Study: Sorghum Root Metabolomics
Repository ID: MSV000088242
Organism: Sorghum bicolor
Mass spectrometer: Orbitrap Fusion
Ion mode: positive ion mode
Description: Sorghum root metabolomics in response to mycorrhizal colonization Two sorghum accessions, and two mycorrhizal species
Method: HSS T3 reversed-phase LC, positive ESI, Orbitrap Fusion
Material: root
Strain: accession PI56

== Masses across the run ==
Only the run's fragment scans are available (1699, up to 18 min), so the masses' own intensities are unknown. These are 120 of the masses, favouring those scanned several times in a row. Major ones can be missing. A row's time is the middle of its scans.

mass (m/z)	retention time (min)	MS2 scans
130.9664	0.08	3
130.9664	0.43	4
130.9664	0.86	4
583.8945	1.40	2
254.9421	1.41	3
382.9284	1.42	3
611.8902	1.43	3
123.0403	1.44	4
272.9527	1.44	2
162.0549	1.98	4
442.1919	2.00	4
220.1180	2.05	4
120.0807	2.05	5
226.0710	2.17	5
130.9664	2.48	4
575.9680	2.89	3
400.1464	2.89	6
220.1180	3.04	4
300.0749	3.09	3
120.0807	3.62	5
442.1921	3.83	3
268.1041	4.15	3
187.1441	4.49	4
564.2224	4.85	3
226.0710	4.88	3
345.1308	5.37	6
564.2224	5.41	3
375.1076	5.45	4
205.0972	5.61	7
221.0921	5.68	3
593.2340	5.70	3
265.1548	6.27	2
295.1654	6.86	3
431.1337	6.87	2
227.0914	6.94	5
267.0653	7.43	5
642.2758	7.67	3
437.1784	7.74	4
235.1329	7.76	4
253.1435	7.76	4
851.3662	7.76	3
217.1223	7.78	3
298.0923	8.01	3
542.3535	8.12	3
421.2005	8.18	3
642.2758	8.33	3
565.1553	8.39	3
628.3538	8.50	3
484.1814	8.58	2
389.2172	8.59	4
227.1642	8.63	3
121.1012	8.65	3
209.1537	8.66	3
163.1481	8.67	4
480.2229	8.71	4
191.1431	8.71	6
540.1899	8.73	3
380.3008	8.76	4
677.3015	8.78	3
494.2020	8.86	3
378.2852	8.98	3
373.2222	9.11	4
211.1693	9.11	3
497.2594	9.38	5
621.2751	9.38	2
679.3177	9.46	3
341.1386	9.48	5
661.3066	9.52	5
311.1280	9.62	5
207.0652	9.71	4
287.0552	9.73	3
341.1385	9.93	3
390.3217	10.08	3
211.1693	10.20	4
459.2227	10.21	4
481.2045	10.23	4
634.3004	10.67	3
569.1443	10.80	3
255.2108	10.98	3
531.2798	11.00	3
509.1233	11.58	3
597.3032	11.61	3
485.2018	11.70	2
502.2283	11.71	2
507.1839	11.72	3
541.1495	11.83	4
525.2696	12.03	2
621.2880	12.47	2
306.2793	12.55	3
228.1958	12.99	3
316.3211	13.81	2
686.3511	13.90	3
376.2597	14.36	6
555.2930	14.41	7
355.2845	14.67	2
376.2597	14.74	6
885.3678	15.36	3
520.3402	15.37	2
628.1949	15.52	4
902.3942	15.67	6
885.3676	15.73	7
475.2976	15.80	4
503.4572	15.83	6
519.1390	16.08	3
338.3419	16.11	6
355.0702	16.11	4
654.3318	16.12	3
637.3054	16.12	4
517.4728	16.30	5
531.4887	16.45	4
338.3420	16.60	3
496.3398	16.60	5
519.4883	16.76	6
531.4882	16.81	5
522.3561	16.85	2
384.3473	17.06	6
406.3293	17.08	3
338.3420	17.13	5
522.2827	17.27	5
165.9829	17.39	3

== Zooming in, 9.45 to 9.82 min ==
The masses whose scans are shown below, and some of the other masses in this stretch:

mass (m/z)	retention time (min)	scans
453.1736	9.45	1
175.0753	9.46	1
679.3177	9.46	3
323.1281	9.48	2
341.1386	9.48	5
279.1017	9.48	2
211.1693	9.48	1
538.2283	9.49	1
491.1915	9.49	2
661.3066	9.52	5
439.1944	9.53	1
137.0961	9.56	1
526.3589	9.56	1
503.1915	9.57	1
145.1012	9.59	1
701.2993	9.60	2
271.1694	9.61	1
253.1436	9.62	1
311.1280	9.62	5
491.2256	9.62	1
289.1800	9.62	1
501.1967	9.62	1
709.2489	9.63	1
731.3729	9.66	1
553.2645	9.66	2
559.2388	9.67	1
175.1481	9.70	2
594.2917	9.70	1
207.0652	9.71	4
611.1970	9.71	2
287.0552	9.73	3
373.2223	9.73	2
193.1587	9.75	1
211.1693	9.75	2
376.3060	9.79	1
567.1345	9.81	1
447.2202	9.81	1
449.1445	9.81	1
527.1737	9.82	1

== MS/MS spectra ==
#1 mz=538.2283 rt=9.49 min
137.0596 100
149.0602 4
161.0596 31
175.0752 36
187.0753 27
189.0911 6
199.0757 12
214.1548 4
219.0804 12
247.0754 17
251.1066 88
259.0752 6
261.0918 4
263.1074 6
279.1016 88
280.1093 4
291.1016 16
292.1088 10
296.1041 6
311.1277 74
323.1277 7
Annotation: [M+NH4]+ of C26H32O11; a weak lead is Dehydrodiconiferyl alcohol 4-O-beta-D-glucopyranoside, COc1cc(C2Oc3c(OC)cc(C=CCO)cc3C2CO)ccc1OC1OC(CO)C(O)C(O)C1O or something close to it. Class: 2-arylbenzofuran flavonoids.
Assigned peaks: 137.0596 = C8H9O2+ | 149.0602 = C9H9O2+ | 161.0596 = C10H9O2+ | 175.0752 = C11H11O2+ | 187.0753 = C12H11O2+ | 189.0911 = C12H13O2+ | 199.0757 = C13H11O2+ | 219.0804 = C16H11O+ | 247.0754 = C17H11O2+ | 251.1066 = C17H15O2+ | 259.0752 = C18H11O2+ | 279.1016 = C18H15O3+ | 291.1016 = C19H15O3+ | 292.1088 = C19H16O3+• | 311.1277 = C19H19O4+

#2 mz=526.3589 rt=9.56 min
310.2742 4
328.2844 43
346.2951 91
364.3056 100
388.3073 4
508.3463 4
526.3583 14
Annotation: Ion C25H52NO10+, likely [M+H]+ of C25H51NO10; structure open. Class: Fatty Acyls.
Assigned peaks: 328.2844 = C19H38NO3+ | 346.2951 = C19H40NO4+ | 364.3056 = C19H42NO5+ | 508.3463 = C25H50NO9+ (H2O lost) | 526.3583 = precursor

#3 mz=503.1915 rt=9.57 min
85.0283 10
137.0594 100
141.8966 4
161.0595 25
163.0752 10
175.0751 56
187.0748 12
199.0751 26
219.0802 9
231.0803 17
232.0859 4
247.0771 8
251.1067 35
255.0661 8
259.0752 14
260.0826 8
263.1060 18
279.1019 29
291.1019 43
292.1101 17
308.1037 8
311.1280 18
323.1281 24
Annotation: Elutes with scan 1, and the two masses fit one molecule, C26H32O11, as [M+NH4]+ there and [M+H-H2O]+ here. The ion is then C26H31O10+.
Assigned peaks: 85.0283 = C4H5O2+ | 137.0594 = C8H9O2+ | 161.0595 = C10H9O2+ | 163.0752 = C10H11O2+ | 175.0751 = C11H11O2+ | 187.0748 = C12H11O2+ | 199.0751 = C13H11O2+ | 219.0802 = C16H11O+ | 231.0803 = C17H11O+ | 251.1067 = C17H15O2+ | 259.0752 = C18H11O2+ | 263.1060 = C18H15O2+

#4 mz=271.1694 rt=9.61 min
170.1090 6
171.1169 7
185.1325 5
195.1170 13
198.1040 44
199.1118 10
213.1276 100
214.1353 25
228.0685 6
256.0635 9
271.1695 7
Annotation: Composition C18H23O2+; not identified further.
Assigned peaks: 171.1169 = C13H15+ | 185.1325 = C14H17+ (C4H6O2 lost) | 195.1170 = C15H15+ (C3H8O2 lost) | 198.1040 = C14H14O+• | 199.1118 = C14H15O+ (C4H8O lost) | 213.1276 = C15H17O+ (C3H6O lost) | 214.1353 = C15H18O+• | 271.1695 = precursor

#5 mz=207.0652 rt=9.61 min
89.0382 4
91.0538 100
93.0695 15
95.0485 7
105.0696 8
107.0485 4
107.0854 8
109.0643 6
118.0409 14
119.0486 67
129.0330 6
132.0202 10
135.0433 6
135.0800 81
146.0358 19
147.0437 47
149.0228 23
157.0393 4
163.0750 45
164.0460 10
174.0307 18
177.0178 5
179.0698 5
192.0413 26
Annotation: Composition C11H11O4+; not identified further. Class: Cinnamic acids and derivatives.
Assigned peaks: 89.0382 = C7H5+ | 91.0538 = C7H7+ | 93.0695 = C7H9+ | 95.0485 = C6H7O+ | 105.0696 = C8H9+ | 107.0485 = C7H7O+ | 107.0854 = C8H11+ (C3O4 lost) | 109.0643 = C7H9O+ (C4H2O3 lost) | 118.0409 = C8H6O+• | 119.0486 = C8H7O+ (C3H4O3 lost) | 129.0330 = C9H5O+ (C2H6O3 lost) | 135.0433 = C8H7O2+ (C3H4O2 lost) | 135.0800 = C9H11O+ (C2O3 lost) | 146.0358 = C9H6O2+• | 147.0437 = C9H7O2+ (C2H4O2 lost) | 149.0228 = C8H5O3+ (C3H6O lost) | 163.0750 = C10H11O2+ (CO2 lost) | 174.0307 = C10H6O3+• | 177.0178 = C9H5O4+ (C2H6 lost) | 179.0698 = C10H11O3+ (CO lost) | 192.0413 = C10H8O4+•

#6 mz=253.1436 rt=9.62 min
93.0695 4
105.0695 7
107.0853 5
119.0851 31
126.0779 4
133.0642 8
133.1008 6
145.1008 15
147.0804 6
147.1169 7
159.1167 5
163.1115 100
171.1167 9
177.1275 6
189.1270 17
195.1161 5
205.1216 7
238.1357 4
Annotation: Ion C14H21O4+, likely [M+H]+ of C14H20O4; structure open.
Assigned peaks: 93.0695 = C7H9+ | 105.0695 = C8H9+ | 107.0853 = C8H11+ | 119.0851 = C9H11+ | 133.0642 = C9H9O+ | 133.1008 = C10H13+ | 145.1008 = C11H13+ | 147.0804 = C10H11O+ | 147.1169 = C11H15+ | 159.1167 = C12H15+ (C2H6O4 lost) | 163.1115 = C11H15O+ (C3H6O3 lost) | 171.1167 = C13H15+ | 177.1275 = C12H17O+ (C2H4O3 lost) | 189.1270 = C13H17O+ (CH2O2 + H2O lost) | 205.1216 = C13H17O2+ (CH4O2 lost)

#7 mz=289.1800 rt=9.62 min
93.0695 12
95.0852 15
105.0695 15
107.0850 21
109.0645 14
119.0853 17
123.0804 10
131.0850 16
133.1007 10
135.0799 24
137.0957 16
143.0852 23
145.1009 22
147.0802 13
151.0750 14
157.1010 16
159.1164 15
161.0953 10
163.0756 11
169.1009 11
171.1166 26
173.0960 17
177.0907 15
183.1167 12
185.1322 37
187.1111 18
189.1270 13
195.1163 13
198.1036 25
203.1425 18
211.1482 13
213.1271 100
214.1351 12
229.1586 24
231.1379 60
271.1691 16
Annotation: Composition C18H25O3+; not identified further.
Assigned peaks: 93.0695 = C7H9+ | 95.0852 = C7H11+ | 105.0695 = C8H9+ | 107.0850 = C8H11+ | 109.0645 = C7H9O+ | 119.0853 = C9H11+ | 123.0804 = C8H11O+ | 131.0850 = C10H11+ | 133.1007 = C10H13+ | 135.0799 = C9H11O+ | 137.0957 = C9H13O+ | 143.0852 = C11H11+ | 145.1009 = C11H13+ | 147.0802 = C10H11O+ | 151.0750 = C9H11O2+ | 157.1010 = C12H13+ | 159.1164 = C12H15+ | 161.0953 = C11H13O+ | 163.0756 = C10H11O2+ | 169.1009 = C13H13+ | 171.1166 = C13H15+ | 173.0960 = C12H13O+ | 177.0907 = C11H13O2+ | 183.1167 = C14H15+ | 185.1322 = C14H17+ | 187.1111 = C13H15O+ | 189.1270 = C13H17O+ | 195.1163 = C15H15+ | 198.1036 = C14H14O+• | 203.1425 = C14H19O+ (C4H6O2 lost) | 211.1482 = C16H19+ (C2H6O3 lost) | 213.1271 = C15H17O+ (C3H8O2 lost) | 214.1351 = C15H18O+• | 229.1586 = C16H21O+ (C2H4O2 lost) | 231.1379 = C15H19O2+ (C3H6O lost) | 271.1691 = C18H23O2+ (H2O lost)

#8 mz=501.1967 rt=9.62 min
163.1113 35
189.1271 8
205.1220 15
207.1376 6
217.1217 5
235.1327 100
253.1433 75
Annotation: Composition C23H33O12+; not identified further.
Assigned peaks: 163.1113 = C11H15O+ | 189.1271 = C13H17O+ | 205.1220 = C13H17O2+ | 207.1376 = C13H19O2+ | 217.1217 = C14H17O2+ | 235.1327 = C14H19O3+ | 253.1433 = C14H21O4+

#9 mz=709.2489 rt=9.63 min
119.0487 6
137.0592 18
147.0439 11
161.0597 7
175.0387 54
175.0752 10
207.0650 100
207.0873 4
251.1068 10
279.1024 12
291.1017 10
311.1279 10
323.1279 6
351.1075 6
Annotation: Composition C37H41O14+; not identified further.
Assigned peaks: 119.0487 = C8H7O+ | 137.0592 = C8H9O2+ | 147.0439 = C9H7O2+ | 161.0597 = C10H9O2+ | 175.0387 = C10H7O3+ | 175.0752 = C11H11O2+ | 207.0650 = C11H11O4+ | 251.1068 = C17H15O2+

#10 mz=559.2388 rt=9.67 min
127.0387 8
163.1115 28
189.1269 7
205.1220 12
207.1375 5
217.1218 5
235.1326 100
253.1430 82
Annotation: Composition C26H39O13+; not identified further.
Assigned peaks: 127.0387 = C6H7O3+ | 163.1115 = C11H15O+ | 189.1269 = C13H17O+ | 205.1220 = C13H17O2+ | 207.1375 = C13H19O2+ | 217.1218 = C14H17O2+ | 235.1326 = C14H19O3+ | 253.1430 = C14H21O4+

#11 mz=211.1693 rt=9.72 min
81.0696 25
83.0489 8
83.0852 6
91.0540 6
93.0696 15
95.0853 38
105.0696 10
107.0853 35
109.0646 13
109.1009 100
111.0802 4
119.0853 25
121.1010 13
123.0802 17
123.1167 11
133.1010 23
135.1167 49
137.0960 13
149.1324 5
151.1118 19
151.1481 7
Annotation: Composition C13H23O2+; not identified further.
Assigned peaks: 81.0696 = C6H9+ | 83.0489 = C5H7O+ | 83.0852 = C6H11+ | 91.0540 = C7H7+ | 93.0696 = C7H9+ | 95.0853 = C7H11+ | 105.0696 = C8H9+ | 107.0853 = C8H11+ | 109.0646 = C7H9O+ | 109.1009 = C8H13+ | 111.0802 = C7H11O+ | 121.1010 = C9H13+ (C4H10O2 lost) | 123.0802 = C8H11O+ (C5H12O lost) | 123.1167 = C9H15+ (C4H8O2 lost) | 133.1010 = C10H13+ | 135.1167 = C10H15+ (C3H8O2 lost) | 137.0960 = C9H13O+ (C4H10O lost) | 149.1324 = C11H17+ (C2H6O2 lost) | 151.1118 = C10H15O+ (C3H8O lost) | 151.1481 = C11H19+ (C2H4O2 lost)

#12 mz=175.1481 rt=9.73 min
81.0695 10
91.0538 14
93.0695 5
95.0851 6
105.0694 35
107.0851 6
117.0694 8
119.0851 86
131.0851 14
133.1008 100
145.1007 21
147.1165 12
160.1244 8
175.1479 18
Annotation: Composition C13H19+; not identified further.
Assigned peaks: 81.0695 = C6H9+ (C7H10 lost) | 91.0538 = C7H7+ (C6H12 lost) | 93.0695 = C7H9+ (C6H10 lost) | 95.0851 = C7H11+ (C6H8 lost) | 105.0694 = C8H9+ (C5H10 lost) | 107.0851 = C8H11+ (C5H8 lost) | 117.0694 = C9H9+ (C4H10 lost) | 119.0851 = C9H11+ (C4H8 lost) | 131.0851 = C10H11+ (C3H8 lost) | 133.1008 = C10H13+ (C3H6 lost) | 145.1007 = C11H13+ (C2H6 lost) | 147.1165 = C11H15+ (C2H4 lost) | 175.1479 = precursor

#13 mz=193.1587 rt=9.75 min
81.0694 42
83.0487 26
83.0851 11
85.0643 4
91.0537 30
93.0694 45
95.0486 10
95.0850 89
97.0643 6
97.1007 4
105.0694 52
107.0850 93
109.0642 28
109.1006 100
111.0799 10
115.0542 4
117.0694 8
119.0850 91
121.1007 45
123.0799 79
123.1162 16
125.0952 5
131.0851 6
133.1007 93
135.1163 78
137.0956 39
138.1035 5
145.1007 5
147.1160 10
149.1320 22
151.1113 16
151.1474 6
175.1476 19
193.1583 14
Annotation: Composition C13H21O+; not identified further.
Assigned peaks: 81.0694 = C6H9+ | 83.0487 = C5H7O+ | 83.0851 = C6H11+ | 85.0643 = C5H9O+ | 91.0537 = C7H7+ | 93.0694 = C7H9+ | 95.0486 = C6H7O+ (C7H14 lost) | 95.0850 = C7H11+ (C6H10O lost) | 97.0643 = C6H9O+ (C7H12 lost) | 97.1007 = C7H13+ (C6H8O lost) | 105.0694 = C8H9+ (C5H12O lost) | 107.0850 = C8H11+ (C5H10O lost) | 109.0642 = C7H9O+ (C6H12 lost) | 109.1006 = C8H13+ (C5H8O lost) | 111.0799 = C7H11O+ (C6H10 lost) | 119.0850 = C9H11+ (C4H10O lost) | 121.1007 = C9H13+ (C4H8O lost) | 123.0799 = C8H11O+ (C5H10 lost) | 123.1162 = C9H15+ (C4H6O lost) | 125.0952 = C8H13O+ (C5H8 lost) | 131.0851 = C10H11+ | 133.1007 = C10H13+ (C3H8O lost) | 135.1163 = C10H15+ (C3H6O lost) | 137.0956 = C9H13O+ (C4H8 lost) | 145.1007 = C11H13+ | 147.1160 = C11H15+ (C2H6O lost) | 149.1320 = C11H17+ (C2H4O lost) | 151.1113 = C10H15O+ (C3H6 lost) | 151.1474 = C11H19+ (C2H2O lost) | 175.1476 = C13H19+ (H2O lost) | 193.1583 = precursor

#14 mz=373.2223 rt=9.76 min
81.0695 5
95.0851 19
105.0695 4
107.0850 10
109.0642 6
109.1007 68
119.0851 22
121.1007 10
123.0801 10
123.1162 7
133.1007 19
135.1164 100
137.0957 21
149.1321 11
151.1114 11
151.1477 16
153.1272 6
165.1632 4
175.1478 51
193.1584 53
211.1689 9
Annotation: Ion C19H33O7+, likely [M+H]+ of C19H32O7; structure open. Class: Fatty Acyls.
Assigned peaks: 81.0695 = C6H9+ | 95.0851 = C7H11+ | 105.0695 = C8H9+ | 107.0850 = C8H11+ | 109.0642 = C7H9O+ | 109.1007 = C8H13+ | 119.0851 = C9H11+ | 121.1007 = C9H13+ | 123.0801 = C8H11O+ | 123.1162 = C9H15+ | 133.1007 = C10H13+ | 135.1164 = C10H15+ | 137.0957 = C9H13O+ | 149.1321 = C11H17+ | 151.1114 = C10H15O+ | 151.1477 = C11H19+ | 153.1272 = C10H17O+ | 165.1632 = C12H21+ | 175.1478 = C13H19+ | 193.1584 = C13H21O+ | 211.1689 = C13H23O2+
Candidates for C19H32O7 [M+H]+, with the chance of each: CC1=CC(=O)CC(C)(C)C1CCC(C)OC1OC(CO)C(O)C(O)C1O, p=0.12 | something else, p=0.88

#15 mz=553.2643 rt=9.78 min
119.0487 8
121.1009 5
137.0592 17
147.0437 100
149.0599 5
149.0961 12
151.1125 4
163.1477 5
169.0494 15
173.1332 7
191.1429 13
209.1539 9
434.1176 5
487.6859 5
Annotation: Ion formula probably C28H41O11+.
Assigned peaks: 119.0487 = C8H7O+ | 121.1009 = C9H13+ | 137.0592 = C8H9O2+ | 147.0437 = C9H7O2+ | 149.0599 = C9H9O2+ | 149.0961 = C10H13O+ | 163.1477 = C12H19+ | 169.0494 = C8H9O4+ | 191.1429 = C13H19O+ | 209.1539 = C13H21O2+

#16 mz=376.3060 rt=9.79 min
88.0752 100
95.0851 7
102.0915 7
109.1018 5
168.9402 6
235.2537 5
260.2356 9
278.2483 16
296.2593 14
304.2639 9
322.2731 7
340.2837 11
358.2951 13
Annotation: Ion C20H42NO5+, likely [M+H]+ of C20H41NO5; structure open.
Assigned peaks: 88.0752 = C4H10NO+ | 95.0851 = C7H11+ | 102.0915 = C5H12NO+ | 260.2356 = C18H30N+ | 322.2731 = C20H36NO2+ (3 H2O lost) | 340.2837 = C20H38NO3+ (2 H2O lost) | 358.2951 = C20H40NO4+ (H2O lost)

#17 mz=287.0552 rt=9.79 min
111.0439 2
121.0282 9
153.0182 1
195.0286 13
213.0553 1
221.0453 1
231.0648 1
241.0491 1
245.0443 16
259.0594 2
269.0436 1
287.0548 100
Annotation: Composition C15H11O6+; not identified further. Class: Coumarins and derivatives.
Assigned peaks: 121.0282 = C7H5O2+ | 153.0182 = C7H5O4+ | 195.0286 = C9H7O5+ (C6H4O lost) | 231.0648 = C13H11O4+ (C2O2 lost) | 241.0491 = C14H9O4+ (CH2O2 lost) | 245.0443 = C13H9O5+ (C2H2O lost) | 259.0594 = C14H11O5+ (CO lost) | 269.0436 = C15H9O5+ (H2O lost) | 287.0548 = precursor

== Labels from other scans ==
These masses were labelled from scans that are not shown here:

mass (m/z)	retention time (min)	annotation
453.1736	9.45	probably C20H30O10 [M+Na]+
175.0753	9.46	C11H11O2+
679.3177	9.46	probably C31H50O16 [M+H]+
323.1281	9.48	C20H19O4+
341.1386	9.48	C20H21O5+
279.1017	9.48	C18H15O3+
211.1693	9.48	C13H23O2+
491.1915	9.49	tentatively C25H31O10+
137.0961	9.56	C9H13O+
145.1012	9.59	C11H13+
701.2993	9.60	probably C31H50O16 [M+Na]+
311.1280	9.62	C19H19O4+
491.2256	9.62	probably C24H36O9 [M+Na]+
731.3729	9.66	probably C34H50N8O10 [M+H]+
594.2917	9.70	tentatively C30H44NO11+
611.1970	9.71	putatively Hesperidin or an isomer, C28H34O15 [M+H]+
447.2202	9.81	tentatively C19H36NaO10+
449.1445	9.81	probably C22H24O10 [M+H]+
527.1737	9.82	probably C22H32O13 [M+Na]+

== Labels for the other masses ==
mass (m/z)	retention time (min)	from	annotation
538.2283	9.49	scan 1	tentatively Dehydrodiconiferyl alcohol 4-O-beta-D-glucopyranoside or an isomer, C26H32O11 [M+NH4]+
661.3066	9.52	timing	probably [M+H-H2O]+ of the molecule that gives 679.3177 (C31H50O16)
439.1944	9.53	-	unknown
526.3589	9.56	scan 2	probably C25H51NO10 [M+H]+
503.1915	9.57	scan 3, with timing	probably [M+H-H2O]+ of the molecule that gives 538.2283 (C26H32O11)
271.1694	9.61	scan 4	C18H23O2+
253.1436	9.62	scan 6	probably C14H20O4 [M+H]+
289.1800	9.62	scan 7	C18H25O3+
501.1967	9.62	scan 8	C23H33O12+
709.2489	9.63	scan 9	C37H41O14+
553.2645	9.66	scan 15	tentatively C28H41O11+
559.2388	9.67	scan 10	C26H39O13+
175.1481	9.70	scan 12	C13H19+
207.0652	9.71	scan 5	C11H11O4+
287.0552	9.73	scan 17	C15H11O6+
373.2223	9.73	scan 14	probably C19H32O7 [M+H]+
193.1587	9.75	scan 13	C13H21O+
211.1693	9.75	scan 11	C13H23O2+
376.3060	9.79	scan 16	probably C20H41NO5 [M+H]+
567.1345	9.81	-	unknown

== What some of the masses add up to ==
- At 9.46 min, 2 masses probably come from one molecule, C31H50O16: 679.3177 [M+H]+ and 661.3066 [M+H-H2O]+.
- At 9.49 min, 2 masses probably come from one molecule, tentatively Dehydrodiconiferyl alcohol 4-O-beta-D-glucopyranoside or an isomer (C26H32O11): 538.2283 [M+NH4]+ and 503.1915 [M+H-H2O]+.